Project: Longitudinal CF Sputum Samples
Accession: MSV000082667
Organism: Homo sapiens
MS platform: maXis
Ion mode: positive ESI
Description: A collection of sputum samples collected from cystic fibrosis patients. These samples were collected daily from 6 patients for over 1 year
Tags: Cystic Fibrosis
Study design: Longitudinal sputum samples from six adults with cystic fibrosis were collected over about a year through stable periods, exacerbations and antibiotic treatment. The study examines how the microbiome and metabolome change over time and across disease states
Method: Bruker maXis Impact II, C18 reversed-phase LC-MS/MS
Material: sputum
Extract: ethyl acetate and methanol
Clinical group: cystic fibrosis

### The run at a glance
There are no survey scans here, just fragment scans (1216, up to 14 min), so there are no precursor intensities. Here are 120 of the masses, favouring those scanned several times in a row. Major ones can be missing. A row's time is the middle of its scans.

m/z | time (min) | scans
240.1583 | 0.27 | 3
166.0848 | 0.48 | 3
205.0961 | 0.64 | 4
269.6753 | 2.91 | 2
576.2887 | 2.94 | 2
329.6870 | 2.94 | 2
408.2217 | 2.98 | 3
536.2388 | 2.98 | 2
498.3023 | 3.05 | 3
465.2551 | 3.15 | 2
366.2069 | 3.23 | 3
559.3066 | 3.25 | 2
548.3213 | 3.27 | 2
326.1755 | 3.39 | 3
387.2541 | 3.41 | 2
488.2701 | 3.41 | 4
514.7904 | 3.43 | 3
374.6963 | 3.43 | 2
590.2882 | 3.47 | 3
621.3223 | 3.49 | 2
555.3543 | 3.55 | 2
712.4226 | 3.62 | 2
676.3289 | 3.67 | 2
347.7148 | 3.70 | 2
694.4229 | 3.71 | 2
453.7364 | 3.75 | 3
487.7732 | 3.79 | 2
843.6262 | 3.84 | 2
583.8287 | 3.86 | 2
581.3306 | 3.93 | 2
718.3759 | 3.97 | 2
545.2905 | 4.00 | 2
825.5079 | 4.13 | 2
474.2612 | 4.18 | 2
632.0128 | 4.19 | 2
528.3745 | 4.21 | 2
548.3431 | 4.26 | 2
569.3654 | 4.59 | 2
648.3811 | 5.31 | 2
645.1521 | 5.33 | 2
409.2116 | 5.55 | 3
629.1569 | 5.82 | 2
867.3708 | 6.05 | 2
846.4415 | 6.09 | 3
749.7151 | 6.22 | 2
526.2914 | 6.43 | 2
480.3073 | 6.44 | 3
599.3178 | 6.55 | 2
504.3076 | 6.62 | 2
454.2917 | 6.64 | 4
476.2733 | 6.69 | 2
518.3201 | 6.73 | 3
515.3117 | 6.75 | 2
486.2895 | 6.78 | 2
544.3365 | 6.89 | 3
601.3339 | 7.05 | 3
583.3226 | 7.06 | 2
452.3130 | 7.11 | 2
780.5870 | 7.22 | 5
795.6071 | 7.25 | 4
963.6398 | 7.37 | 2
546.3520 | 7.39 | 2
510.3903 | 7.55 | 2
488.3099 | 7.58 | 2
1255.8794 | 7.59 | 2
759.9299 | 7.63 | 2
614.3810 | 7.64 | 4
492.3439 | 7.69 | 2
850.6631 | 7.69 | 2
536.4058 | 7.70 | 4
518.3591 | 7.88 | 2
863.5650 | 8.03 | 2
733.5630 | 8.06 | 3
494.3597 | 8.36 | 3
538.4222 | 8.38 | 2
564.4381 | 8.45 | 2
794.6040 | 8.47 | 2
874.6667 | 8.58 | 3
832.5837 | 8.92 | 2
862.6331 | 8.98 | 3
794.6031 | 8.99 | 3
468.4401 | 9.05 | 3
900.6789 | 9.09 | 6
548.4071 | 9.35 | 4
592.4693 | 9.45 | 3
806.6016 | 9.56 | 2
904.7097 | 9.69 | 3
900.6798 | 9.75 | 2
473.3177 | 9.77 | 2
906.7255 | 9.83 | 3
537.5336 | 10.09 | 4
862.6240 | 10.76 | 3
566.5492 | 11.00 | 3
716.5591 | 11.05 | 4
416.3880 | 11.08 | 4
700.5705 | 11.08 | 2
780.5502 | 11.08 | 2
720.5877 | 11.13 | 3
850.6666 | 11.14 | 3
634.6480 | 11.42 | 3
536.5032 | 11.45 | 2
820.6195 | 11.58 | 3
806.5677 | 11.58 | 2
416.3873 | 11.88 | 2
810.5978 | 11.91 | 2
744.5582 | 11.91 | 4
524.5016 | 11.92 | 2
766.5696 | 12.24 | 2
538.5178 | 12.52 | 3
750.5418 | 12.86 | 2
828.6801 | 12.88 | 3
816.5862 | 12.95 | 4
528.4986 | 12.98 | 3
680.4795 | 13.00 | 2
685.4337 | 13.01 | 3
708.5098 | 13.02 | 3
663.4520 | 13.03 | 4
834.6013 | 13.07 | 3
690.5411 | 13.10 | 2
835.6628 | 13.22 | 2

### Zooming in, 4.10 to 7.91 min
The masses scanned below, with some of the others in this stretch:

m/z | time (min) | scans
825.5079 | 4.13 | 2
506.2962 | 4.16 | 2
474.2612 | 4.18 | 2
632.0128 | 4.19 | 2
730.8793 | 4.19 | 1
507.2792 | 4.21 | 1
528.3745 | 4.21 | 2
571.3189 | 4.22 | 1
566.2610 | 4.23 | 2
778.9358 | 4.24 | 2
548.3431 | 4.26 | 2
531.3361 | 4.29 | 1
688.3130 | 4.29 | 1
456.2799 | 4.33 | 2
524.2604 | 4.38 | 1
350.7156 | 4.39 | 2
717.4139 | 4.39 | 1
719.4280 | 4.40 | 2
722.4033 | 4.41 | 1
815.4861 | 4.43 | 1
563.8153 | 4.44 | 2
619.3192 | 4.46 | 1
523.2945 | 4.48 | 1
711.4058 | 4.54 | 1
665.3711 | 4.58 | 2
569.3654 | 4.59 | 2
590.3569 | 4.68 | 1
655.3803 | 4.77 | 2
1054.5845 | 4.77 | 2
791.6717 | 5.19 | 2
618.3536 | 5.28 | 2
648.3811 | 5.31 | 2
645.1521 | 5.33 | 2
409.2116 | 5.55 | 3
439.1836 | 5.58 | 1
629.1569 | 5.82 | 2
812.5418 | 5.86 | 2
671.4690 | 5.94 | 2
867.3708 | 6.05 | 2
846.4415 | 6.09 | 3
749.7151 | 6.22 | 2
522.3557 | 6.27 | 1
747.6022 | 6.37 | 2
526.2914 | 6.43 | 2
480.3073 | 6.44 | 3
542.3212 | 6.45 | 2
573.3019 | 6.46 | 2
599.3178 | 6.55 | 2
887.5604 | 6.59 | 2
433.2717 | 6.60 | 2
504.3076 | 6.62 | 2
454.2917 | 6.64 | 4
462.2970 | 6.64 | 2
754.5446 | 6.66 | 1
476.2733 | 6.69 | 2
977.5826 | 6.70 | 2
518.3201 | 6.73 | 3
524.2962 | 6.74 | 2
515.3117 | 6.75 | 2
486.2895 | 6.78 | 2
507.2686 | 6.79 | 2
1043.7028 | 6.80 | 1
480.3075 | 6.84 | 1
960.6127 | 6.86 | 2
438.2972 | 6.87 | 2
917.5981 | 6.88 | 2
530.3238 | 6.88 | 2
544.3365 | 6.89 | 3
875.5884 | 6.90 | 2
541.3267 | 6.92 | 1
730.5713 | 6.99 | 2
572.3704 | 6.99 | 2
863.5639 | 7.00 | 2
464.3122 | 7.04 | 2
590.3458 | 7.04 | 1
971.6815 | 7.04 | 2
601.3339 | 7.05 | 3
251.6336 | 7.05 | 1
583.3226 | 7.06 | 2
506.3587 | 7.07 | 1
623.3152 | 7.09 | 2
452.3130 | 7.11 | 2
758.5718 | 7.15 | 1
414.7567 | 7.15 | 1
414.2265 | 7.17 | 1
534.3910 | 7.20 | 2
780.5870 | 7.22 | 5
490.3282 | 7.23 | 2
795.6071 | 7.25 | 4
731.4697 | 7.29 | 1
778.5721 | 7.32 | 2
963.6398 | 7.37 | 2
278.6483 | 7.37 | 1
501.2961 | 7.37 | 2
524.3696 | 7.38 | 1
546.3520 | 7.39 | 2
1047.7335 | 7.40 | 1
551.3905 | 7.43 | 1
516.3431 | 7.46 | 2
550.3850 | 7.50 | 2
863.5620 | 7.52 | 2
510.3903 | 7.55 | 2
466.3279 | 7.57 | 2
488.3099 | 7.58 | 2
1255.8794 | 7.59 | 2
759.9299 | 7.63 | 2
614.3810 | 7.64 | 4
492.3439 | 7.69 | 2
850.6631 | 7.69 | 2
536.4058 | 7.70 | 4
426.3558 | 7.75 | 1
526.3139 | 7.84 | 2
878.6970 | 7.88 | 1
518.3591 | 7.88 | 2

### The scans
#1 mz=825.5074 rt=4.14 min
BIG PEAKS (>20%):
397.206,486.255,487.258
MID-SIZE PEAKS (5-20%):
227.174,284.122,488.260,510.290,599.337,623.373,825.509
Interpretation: Tentative composition C39H69N8O11+. Estimated probability 0.76.
Annotated peaks:
  227.174 = C12H23N2O2+
  825.509 = C39H69N8O11+ (precursor)

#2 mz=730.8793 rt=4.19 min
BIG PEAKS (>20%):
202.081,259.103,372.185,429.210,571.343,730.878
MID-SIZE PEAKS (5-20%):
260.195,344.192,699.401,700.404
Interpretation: No confident formula. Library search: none.

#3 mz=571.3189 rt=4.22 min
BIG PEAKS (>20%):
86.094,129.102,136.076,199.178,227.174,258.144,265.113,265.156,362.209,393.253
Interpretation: By mass alone: 129.102 C6H13N2O+. No confident formula. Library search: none.

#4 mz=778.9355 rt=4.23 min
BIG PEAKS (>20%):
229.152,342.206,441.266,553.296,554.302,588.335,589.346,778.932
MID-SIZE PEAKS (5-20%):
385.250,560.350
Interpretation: No confident formula. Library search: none.

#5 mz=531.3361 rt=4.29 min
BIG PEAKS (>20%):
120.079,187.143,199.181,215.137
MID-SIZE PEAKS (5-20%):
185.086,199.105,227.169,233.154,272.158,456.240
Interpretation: No confident formula. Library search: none.

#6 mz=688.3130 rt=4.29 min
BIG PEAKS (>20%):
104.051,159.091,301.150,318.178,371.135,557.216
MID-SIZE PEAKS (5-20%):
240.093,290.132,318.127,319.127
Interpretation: By mass alone: 159.091 C10H11N2+. No confident formula. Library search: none.

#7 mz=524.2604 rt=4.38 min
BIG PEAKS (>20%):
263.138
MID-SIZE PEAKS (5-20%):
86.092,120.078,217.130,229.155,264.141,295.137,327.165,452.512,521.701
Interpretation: Tentative composition C30H38NO7+. This scan alone may not settle the call.

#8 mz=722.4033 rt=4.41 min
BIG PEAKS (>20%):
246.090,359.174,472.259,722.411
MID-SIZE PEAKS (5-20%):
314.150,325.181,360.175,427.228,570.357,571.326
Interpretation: Ion C32H57N7NaO10+, likely [M+Na]+ of C32H57N7O10; structure open. Estimated probability 0.84. Class: Carboxylic acids and derivatives. Another ion of the same compound would help confirm this.
Annotated peaks:
  571.326 = C25H48N4NaO9+

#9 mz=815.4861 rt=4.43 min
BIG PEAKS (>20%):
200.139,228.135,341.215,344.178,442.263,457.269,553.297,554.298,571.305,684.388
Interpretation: Tentative composition C37H67N8O12+. Estimated probability 0.56.
Annotated peaks:
  553.297 = C29H45O10+
  554.298 = C22H44N5O11+

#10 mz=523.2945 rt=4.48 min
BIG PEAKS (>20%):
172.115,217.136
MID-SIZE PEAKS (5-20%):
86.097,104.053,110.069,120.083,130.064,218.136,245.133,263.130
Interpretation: Ion C26H43N4O5S+, likely [M+H]+ of C26H42N4O5S; structure open. This scan alone may not settle the call. Estimated probability 0.70.
Annotated peaks:
  104.053 = C4H10NS+
  120.083 = C5H14NS+
  130.064 = C9H8N+
  172.115 = C9H18NS+
  217.136 = C10H21N2OS+
  245.133 = C16H21S+

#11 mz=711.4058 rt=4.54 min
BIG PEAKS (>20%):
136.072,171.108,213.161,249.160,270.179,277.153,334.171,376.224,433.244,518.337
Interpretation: Ion C37H55N6O8+, likely [M+H]+ of C37H54N6O8; structure open. Estimated probability 0.87. Class: Carboxylic acids and derivatives. This scan alone may not settle the call.
Annotated peaks:
  270.179 = C13H24N3O3+
  277.153 = C15H21N2O3+
  376.224 = C25H30NO2+

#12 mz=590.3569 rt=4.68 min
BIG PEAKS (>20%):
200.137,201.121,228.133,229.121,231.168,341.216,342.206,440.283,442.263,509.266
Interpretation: No confident formula. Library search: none.

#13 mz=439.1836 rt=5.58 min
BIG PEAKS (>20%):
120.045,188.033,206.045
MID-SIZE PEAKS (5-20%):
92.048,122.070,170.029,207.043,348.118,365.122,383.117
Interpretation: Precursor loses C3H9NO2 to 348.118. By mass alone: 122.070 C6H8N3+. No confident formula. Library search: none.

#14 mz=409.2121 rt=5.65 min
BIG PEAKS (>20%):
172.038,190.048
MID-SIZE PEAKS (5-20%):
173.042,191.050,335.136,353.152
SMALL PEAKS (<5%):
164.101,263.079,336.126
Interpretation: Tentative composition C24H29N2O4+. This scan alone may not settle the call. Estimated probability 0.68.
Annotated peaks:
  172.038 = C10H6NO2+
  190.048 = C10H8NO3+
  263.079 = C16H11N2O2+
  335.136 = C20H19N2O3+ loss of C4H10O

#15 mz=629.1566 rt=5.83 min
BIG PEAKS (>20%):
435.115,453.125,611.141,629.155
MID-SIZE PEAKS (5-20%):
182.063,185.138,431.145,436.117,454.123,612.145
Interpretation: Precursor loses C6H8O6 to 453.125. No confident formula. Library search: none.

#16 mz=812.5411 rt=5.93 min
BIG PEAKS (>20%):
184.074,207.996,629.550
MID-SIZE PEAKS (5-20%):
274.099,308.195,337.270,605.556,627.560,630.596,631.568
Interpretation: The ion is C44H79NO10P+. This scan alone may not settle the call. Estimated probability 0.91.
Annotated peaks:
  308.195 = C14H31NO4P+
  337.270 = C21H37O3+

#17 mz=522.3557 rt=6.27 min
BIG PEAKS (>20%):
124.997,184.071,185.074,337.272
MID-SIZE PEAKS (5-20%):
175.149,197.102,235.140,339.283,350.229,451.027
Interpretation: Tentative composition C26H53NO7P+. Estimated probability 0.59. Class: Glycerophospholipids.
Annotated peaks:
  337.272 = C21H37O3+

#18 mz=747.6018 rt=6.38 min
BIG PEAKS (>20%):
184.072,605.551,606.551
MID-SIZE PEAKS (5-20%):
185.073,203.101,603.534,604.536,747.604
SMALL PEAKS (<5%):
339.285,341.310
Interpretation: Tentative composition C41H84N2O7P+. This scan alone may not settle the call. Estimated probability 0.76.
Annotated peaks:
  203.101 = C8H15N2O4+
  339.285 = C21H39O3+
  604.536 = C35H75NO4P+
  747.604 = C41H84N2O7P+ (precursor)

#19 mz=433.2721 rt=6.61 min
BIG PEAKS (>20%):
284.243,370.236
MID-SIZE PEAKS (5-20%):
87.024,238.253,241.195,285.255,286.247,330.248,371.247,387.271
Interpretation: No confident formula. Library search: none.

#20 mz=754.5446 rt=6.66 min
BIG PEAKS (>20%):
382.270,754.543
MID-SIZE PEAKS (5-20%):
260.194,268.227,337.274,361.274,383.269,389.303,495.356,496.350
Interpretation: No confident formula. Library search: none.

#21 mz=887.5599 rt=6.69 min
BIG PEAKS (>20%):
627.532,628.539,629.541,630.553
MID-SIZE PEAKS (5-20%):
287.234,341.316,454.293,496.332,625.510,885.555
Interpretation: Probably PI 38:4, C47H83O13P, as [M+H]+. Estimated probability 0.75.
Annotated peaks:
  287.234 = C20H31O+
  341.316 = C25H41+
  625.510 = C34H74O7P+
  627.532 = C41H71O4+
  628.539 = C41H72O4+•
  630.553 = C41H74O4+•

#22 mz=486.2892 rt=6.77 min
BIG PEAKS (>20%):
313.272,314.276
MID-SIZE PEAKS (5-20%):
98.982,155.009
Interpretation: Tentatively the lipid LPG 16:0 (C22H45O9P, [M+H]+). The selected precursor is its M+1 isotope peak. Estimated probability 0.51.

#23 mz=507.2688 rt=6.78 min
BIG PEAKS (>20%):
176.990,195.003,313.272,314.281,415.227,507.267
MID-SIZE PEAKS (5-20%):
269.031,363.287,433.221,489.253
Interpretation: Tentative composition C22H45NaO9P+. This scan alone may not settle the call.

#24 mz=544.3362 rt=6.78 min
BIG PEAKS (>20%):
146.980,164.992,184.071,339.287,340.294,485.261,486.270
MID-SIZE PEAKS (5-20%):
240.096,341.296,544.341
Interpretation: Ion C26H52NNaO7P+, likely [M+Na]+ of C26H52NO7P; structure open. Estimated probability 0.92. Class: Glycerophospholipids.
Annotated peaks:
  164.992 = C2H7NaO5P+
  339.287 = C21H39O3+
  485.261 = C23H43NaO7P+ loss of C3H9N

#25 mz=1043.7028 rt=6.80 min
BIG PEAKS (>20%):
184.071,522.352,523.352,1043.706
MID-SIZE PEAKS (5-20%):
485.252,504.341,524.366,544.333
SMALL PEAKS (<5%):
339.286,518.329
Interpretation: The ion is C52H105N2O14P2+. Much of the strong signal is not assigned to this ion.

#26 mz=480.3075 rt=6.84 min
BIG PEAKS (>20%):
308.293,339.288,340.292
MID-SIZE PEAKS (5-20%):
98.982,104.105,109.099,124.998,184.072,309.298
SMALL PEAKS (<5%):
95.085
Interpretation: The ion is C23H47NO7P+. Estimated probability 0.97. Class: Glycerophospholipids. This scan alone may not settle the call.
Annotated peaks:
  95.085 = C7H11+
  104.105 = C5H14NO+
  109.099 = C8H13+
  124.998 = C2H6O4P+
  308.293 = C20H38NO+
  339.288 = C21H39O3+

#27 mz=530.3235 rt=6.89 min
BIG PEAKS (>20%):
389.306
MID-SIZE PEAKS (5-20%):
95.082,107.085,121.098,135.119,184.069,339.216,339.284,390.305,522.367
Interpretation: The ion is C27H49NO7P+.

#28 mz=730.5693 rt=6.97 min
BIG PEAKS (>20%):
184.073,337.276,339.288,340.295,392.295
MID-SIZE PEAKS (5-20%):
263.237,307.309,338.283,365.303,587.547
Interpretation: Tentative composition C41H81NO7P+. Estimated probability 0.75. Class: Glycerophospholipids.
Annotated peaks:
  337.276 = C24H35N+•
  338.283 = C24H36N+
  339.288 = C21H39O3+
  365.303 = C23H41O3+
  587.547 = C36H76O3P+

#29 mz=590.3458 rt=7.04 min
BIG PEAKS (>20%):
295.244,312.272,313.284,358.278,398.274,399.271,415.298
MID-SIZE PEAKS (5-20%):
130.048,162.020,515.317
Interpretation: Ion C28H52N3O8S+, likely [M+H]+ of C28H51N3O8S; structure open. This scan alone may not settle the call. Estimated probability 0.87.
Annotated peaks:
  130.048 = C5H8NO3+
  295.244 = C19H35S+
  398.274 = C18H40NO8+
  399.271 = C22H39O6+
  415.298 = C22H43N2O3S+
  515.317 = C25H45N3O8+•

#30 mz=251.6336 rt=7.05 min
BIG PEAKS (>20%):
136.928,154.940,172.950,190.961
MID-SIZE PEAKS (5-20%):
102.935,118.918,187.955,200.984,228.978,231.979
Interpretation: Reads as inorganic or metal-containing ion. Estimated probability 0.80.

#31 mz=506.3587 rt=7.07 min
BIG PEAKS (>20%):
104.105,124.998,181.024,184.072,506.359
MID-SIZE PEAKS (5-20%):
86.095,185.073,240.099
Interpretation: Tentatively the lipid LPC O-18:2 (C26H52NO6P, [M+H]+). Estimated probability 0.51.
Annotated peaks:
  124.998 = C2H6O4P+
  181.024 = C5H10O5P+
  240.099 = C8H19NO5P+
  506.359 = C26H53NO6P+ (precursor)

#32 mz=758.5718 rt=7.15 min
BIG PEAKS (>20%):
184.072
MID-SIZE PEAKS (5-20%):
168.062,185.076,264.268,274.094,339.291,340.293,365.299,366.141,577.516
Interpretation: Probably PC 34:2, C42H80NO8P, as [M+H]+. This scan alone may not settle the call. Estimated probability 0.78.
Annotated peaks:
  264.268 = C18H34N+
  274.094 = C12H19O5P+•
  577.516 = C37H69O4+

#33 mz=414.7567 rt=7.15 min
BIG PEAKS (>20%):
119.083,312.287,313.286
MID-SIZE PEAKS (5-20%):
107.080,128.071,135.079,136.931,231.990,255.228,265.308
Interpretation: By mass alone: 107.080 C3H11N2O2+. No confident formula. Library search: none.

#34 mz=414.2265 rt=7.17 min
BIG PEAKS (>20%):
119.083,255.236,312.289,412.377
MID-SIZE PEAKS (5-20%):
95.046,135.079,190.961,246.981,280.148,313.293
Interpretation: The ion is C24H32NO5+. This scan alone may not settle the call. Much of the strong signal is not assigned to this ion.

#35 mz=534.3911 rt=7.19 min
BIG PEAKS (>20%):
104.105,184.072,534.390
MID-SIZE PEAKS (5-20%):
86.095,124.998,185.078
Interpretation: Ion C28H57NO6P+, likely [M+H]+ of C28H56NO6P; structure open. This scan alone may not settle the call. Estimated probability 0.71.
Annotated peaks:
  86.095 = C5H12N+
  534.390 = C28H57NO6P+ (precursor)

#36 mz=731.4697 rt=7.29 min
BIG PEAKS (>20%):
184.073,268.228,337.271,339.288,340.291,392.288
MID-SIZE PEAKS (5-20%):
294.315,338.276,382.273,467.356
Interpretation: No confident formula. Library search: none.

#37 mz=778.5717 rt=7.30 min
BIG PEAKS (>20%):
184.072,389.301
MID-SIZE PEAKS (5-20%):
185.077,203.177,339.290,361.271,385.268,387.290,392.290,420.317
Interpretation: Ion C45H81NO7P+, likely [M+H]+ of C45H80NO7P; structure open. Estimated probability 0.88. Class: Glycerophospholipids.
Annotated peaks:
  203.177 = C15H23+
  339.290 = C24H37N+•
  361.271 = C23H37O3+
  385.268 = C18H42O6P+
  389.301 = C25H41O3+

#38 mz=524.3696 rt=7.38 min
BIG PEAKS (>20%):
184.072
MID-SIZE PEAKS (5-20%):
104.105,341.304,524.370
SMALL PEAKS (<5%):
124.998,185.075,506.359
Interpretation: Fragments are those of a lysophosphatidylcholine. Mass fits LPC 18:0, C26H54NO7P, as [M+H]+.
Annotated peaks:
  104.105 = C5H14NO+
  124.998 = C2H6O4P+
  341.304 = C21H41O3+
  506.359 = C26H53NO6P+ loss of H2O
  524.370 = C26H55NO7P+ (precursor)

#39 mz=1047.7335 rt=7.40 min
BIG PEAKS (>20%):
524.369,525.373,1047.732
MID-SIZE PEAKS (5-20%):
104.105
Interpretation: Elutes with scan 38, and together they fit one molecule, C26H54NO7P, as [M+H]+ there and [2M+H]+ here. That would make the ion C52H109N2O14P2+.

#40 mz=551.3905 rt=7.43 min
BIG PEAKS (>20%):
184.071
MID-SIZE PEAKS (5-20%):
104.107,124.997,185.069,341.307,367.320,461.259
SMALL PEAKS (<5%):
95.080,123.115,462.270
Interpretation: Tentatively the lipid LPC 20:1 (C28H56NO7P, [M+H]+). The selected precursor is its M+1 isotope peak. Estimated probability 0.61.

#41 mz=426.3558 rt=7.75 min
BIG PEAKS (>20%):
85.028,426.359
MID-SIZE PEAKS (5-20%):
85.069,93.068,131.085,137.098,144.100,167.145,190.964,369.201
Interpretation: The ion is C25H48NO4+. Estimated probability 0.97. Class: Fatty Acyls.
Annotated peaks:
  85.028 = C4H5O2+
  131.085 = C10H11+
  144.100 = C7H14NO2+
  426.359 = C25H48NO4+ (precursor)

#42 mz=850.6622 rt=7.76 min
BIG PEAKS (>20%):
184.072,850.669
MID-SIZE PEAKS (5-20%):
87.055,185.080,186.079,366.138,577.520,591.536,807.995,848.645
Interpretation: Level 3: PC O-42:5 | C50H92NO7P | [M+H]+. Only the total of carbons and double bonds is known.
Annotated peaks:
  185.080 = C9H13O4+
  577.520 = C40H67NO+•
  850.669 = C50H93NO7P+ (precursor)

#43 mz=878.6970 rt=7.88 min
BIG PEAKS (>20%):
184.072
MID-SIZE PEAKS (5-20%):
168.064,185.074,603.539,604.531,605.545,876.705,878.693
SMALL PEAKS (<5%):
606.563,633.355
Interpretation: ether phosphatidylcholine; PC O-44:5; C52H96NO7P; [M+H]+. Sum composition; the individual chains are not resolved.
Annotated peaks:
  168.064 = C8H10NO3+
  605.545 = C39H73O4+
  878.693 = C52H97NO7P+ (precursor)

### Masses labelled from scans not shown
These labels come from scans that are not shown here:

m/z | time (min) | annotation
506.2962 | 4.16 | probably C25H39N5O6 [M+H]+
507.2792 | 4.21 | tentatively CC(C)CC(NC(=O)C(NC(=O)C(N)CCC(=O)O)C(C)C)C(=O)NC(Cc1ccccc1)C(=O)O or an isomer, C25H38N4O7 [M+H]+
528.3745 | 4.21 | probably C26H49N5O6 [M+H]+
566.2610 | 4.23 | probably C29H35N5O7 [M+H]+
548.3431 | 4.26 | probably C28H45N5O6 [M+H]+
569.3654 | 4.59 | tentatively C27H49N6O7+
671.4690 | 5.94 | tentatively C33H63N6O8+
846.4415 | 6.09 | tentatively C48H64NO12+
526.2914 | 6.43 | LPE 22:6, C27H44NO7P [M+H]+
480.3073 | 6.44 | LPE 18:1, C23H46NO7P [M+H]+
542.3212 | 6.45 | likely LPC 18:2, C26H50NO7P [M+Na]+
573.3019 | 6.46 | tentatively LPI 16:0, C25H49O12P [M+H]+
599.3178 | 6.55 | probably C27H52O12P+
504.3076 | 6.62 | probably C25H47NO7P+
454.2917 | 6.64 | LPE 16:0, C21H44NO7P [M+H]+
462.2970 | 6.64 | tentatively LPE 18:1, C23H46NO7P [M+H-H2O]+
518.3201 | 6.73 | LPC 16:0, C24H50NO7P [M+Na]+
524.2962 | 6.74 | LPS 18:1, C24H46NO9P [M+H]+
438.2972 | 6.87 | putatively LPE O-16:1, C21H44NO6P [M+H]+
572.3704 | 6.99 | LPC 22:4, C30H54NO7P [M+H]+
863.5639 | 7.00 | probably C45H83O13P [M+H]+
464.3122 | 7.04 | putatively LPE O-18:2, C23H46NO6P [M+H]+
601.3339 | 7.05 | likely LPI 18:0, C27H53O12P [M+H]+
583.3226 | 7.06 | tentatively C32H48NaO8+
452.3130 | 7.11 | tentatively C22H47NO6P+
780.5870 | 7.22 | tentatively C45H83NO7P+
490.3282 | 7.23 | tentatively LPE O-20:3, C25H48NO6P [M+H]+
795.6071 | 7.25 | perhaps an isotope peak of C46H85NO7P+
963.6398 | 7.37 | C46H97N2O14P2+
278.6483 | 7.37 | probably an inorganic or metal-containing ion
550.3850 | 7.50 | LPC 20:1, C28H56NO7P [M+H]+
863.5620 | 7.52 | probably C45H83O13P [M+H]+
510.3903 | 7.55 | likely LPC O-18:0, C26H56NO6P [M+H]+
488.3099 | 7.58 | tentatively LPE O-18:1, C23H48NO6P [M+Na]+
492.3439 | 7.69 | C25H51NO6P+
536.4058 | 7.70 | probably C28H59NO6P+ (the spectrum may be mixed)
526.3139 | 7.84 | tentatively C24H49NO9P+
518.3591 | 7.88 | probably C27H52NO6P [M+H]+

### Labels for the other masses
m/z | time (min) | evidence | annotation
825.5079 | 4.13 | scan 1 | tentatively C39H69N8O11+
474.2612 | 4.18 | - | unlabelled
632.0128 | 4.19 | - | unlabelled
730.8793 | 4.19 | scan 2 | unlabelled
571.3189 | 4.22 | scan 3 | unlabelled
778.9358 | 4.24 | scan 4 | unlabelled
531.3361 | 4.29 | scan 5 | unlabelled
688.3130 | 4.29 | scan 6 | unlabelled
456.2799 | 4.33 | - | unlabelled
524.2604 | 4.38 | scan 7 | tentatively C30H38NO7+
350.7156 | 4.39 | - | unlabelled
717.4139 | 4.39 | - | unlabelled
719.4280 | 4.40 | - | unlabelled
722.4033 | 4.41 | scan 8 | probably C32H57N7O10 [M+Na]+
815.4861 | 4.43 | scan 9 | tentatively C37H67N8O12+
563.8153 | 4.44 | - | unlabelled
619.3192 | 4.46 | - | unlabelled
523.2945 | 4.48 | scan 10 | probably C26H42N4O5S [M+H]+
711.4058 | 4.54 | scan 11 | probably C37H54N6O8 [M+H]+
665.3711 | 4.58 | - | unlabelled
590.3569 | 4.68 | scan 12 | unlabelled
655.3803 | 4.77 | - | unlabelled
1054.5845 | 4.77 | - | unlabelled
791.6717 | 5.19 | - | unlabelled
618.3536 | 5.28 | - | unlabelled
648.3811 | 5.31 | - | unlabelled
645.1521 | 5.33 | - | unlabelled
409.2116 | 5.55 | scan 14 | tentatively C24H29N2O4+
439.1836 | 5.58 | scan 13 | unlabelled
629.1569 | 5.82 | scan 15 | unlabelled
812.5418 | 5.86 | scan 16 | probably C44H79NO10P+
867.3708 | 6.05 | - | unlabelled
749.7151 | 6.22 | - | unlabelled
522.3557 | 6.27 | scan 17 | tentatively C26H53NO7P+
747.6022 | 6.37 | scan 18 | tentatively C41H84N2O7P+
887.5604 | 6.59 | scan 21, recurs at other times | likely PI 38:4, C47H83O13P [M+H]+ (perhaps background, or a peak's tail)
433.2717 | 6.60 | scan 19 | unlabelled
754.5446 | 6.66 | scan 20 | unlabelled
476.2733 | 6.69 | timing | probably [M+Na]+ of the molecule that gives 454.2917 (LPE 16:0)
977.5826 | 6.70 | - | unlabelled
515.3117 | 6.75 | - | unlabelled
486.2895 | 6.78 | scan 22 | perhaps an isotope peak of C22H46O9P+
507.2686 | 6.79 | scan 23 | tentatively C22H45NaO9P+
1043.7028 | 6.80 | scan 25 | probably C52H105N2O14P2+ (the spectrum may be mixed)
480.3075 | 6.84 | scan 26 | probably C23H47NO7P+
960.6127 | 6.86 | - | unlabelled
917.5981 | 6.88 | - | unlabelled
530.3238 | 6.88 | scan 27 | probably C27H49NO7P+
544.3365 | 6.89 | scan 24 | probably C26H52NO7P [M+Na]+
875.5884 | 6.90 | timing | probably [2M+H]+ of the molecule that gives 438.2972 (putatively LPE O-16:1)
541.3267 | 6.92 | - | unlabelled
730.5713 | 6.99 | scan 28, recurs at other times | tentatively C41H81NO7P+ (perhaps background, or a peak's tail)
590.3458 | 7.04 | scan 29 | probably C28H51N3O8S [M+H]+
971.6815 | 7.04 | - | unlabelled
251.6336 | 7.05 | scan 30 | probably an inorganic or metal-containing ion
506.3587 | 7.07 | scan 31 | tentatively LPC O-18:2, C26H52NO6P [M+H]+
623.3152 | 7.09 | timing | probably [M+Na]+ of the molecule that gives 601.3339 (likely LPI 18:0)
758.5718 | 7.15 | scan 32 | likely PC 34:2, C42H80NO8P [M+H]+
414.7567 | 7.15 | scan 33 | unlabelled
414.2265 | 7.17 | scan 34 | probably C24H32NO5+ (the spectrum may be mixed)
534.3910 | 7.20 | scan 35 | probably C28H56NO6P [M+H]+
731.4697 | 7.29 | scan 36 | unlabelled
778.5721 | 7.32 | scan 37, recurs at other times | probably C45H80NO7P [M+H]+ (perhaps background, or a peak's tail)
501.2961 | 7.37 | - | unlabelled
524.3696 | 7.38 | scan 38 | LPC 18:0, C26H54NO7P [M+H]+
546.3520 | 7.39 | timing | probably [M+Na]+ of the molecule that gives 524.3696 (LPC 18:0)
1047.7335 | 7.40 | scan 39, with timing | probably [2M+H]+ of the molecule that gives 524.3696 (LPC 18:0)
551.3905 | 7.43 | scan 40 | perhaps an isotope peak of C28H57NO7P+
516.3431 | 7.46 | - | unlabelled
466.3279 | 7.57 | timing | probably [M+H]+ of the molecule that gives 488.3099 (tentatively LPE O-18:1)
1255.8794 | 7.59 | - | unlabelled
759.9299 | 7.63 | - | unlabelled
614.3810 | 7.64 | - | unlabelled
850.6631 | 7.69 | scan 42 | PC O-42:5, C50H92NO7P [M+H]+
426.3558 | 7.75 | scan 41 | C25H48NO4+
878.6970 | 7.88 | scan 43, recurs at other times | PC O-44:5, C52H96NO7P [M+H]+ (perhaps background, or a peak's tail)

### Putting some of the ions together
- At 6.64 min, 2 masses probably come from one molecule, LPE 16:0 (C21H44NO7P): 454.2917 [M+H]+ and 476.2733 [M+Na]+.
- At 6.87 min, 2 masses probably come from one molecule, putatively LPE O-16:1 (C21H44NO6P): 438.2972 [M+H]+ and 875.5884 [2M+H]+.
- At 7.05 min, 2 masses probably come from one molecule, likely LPI 18:0 (C27H53O12P): 601.3339 [M+H]+ and 623.3152 [M+Na]+.
- At 7.38 min, 3 masses probably come from one molecule, LPC 18:0 (C26H54NO7P): 524.3696 [M+H]+, 546.3520 [M+Na]+ and 1047.7335 [2M+H]+.
- At 7.58 min, 2 masses probably come from one molecule, tentatively LPE O-18:1 (C23H48NO6P): 488.3099 [M+Na]+ and 466.3279 [M+H]+.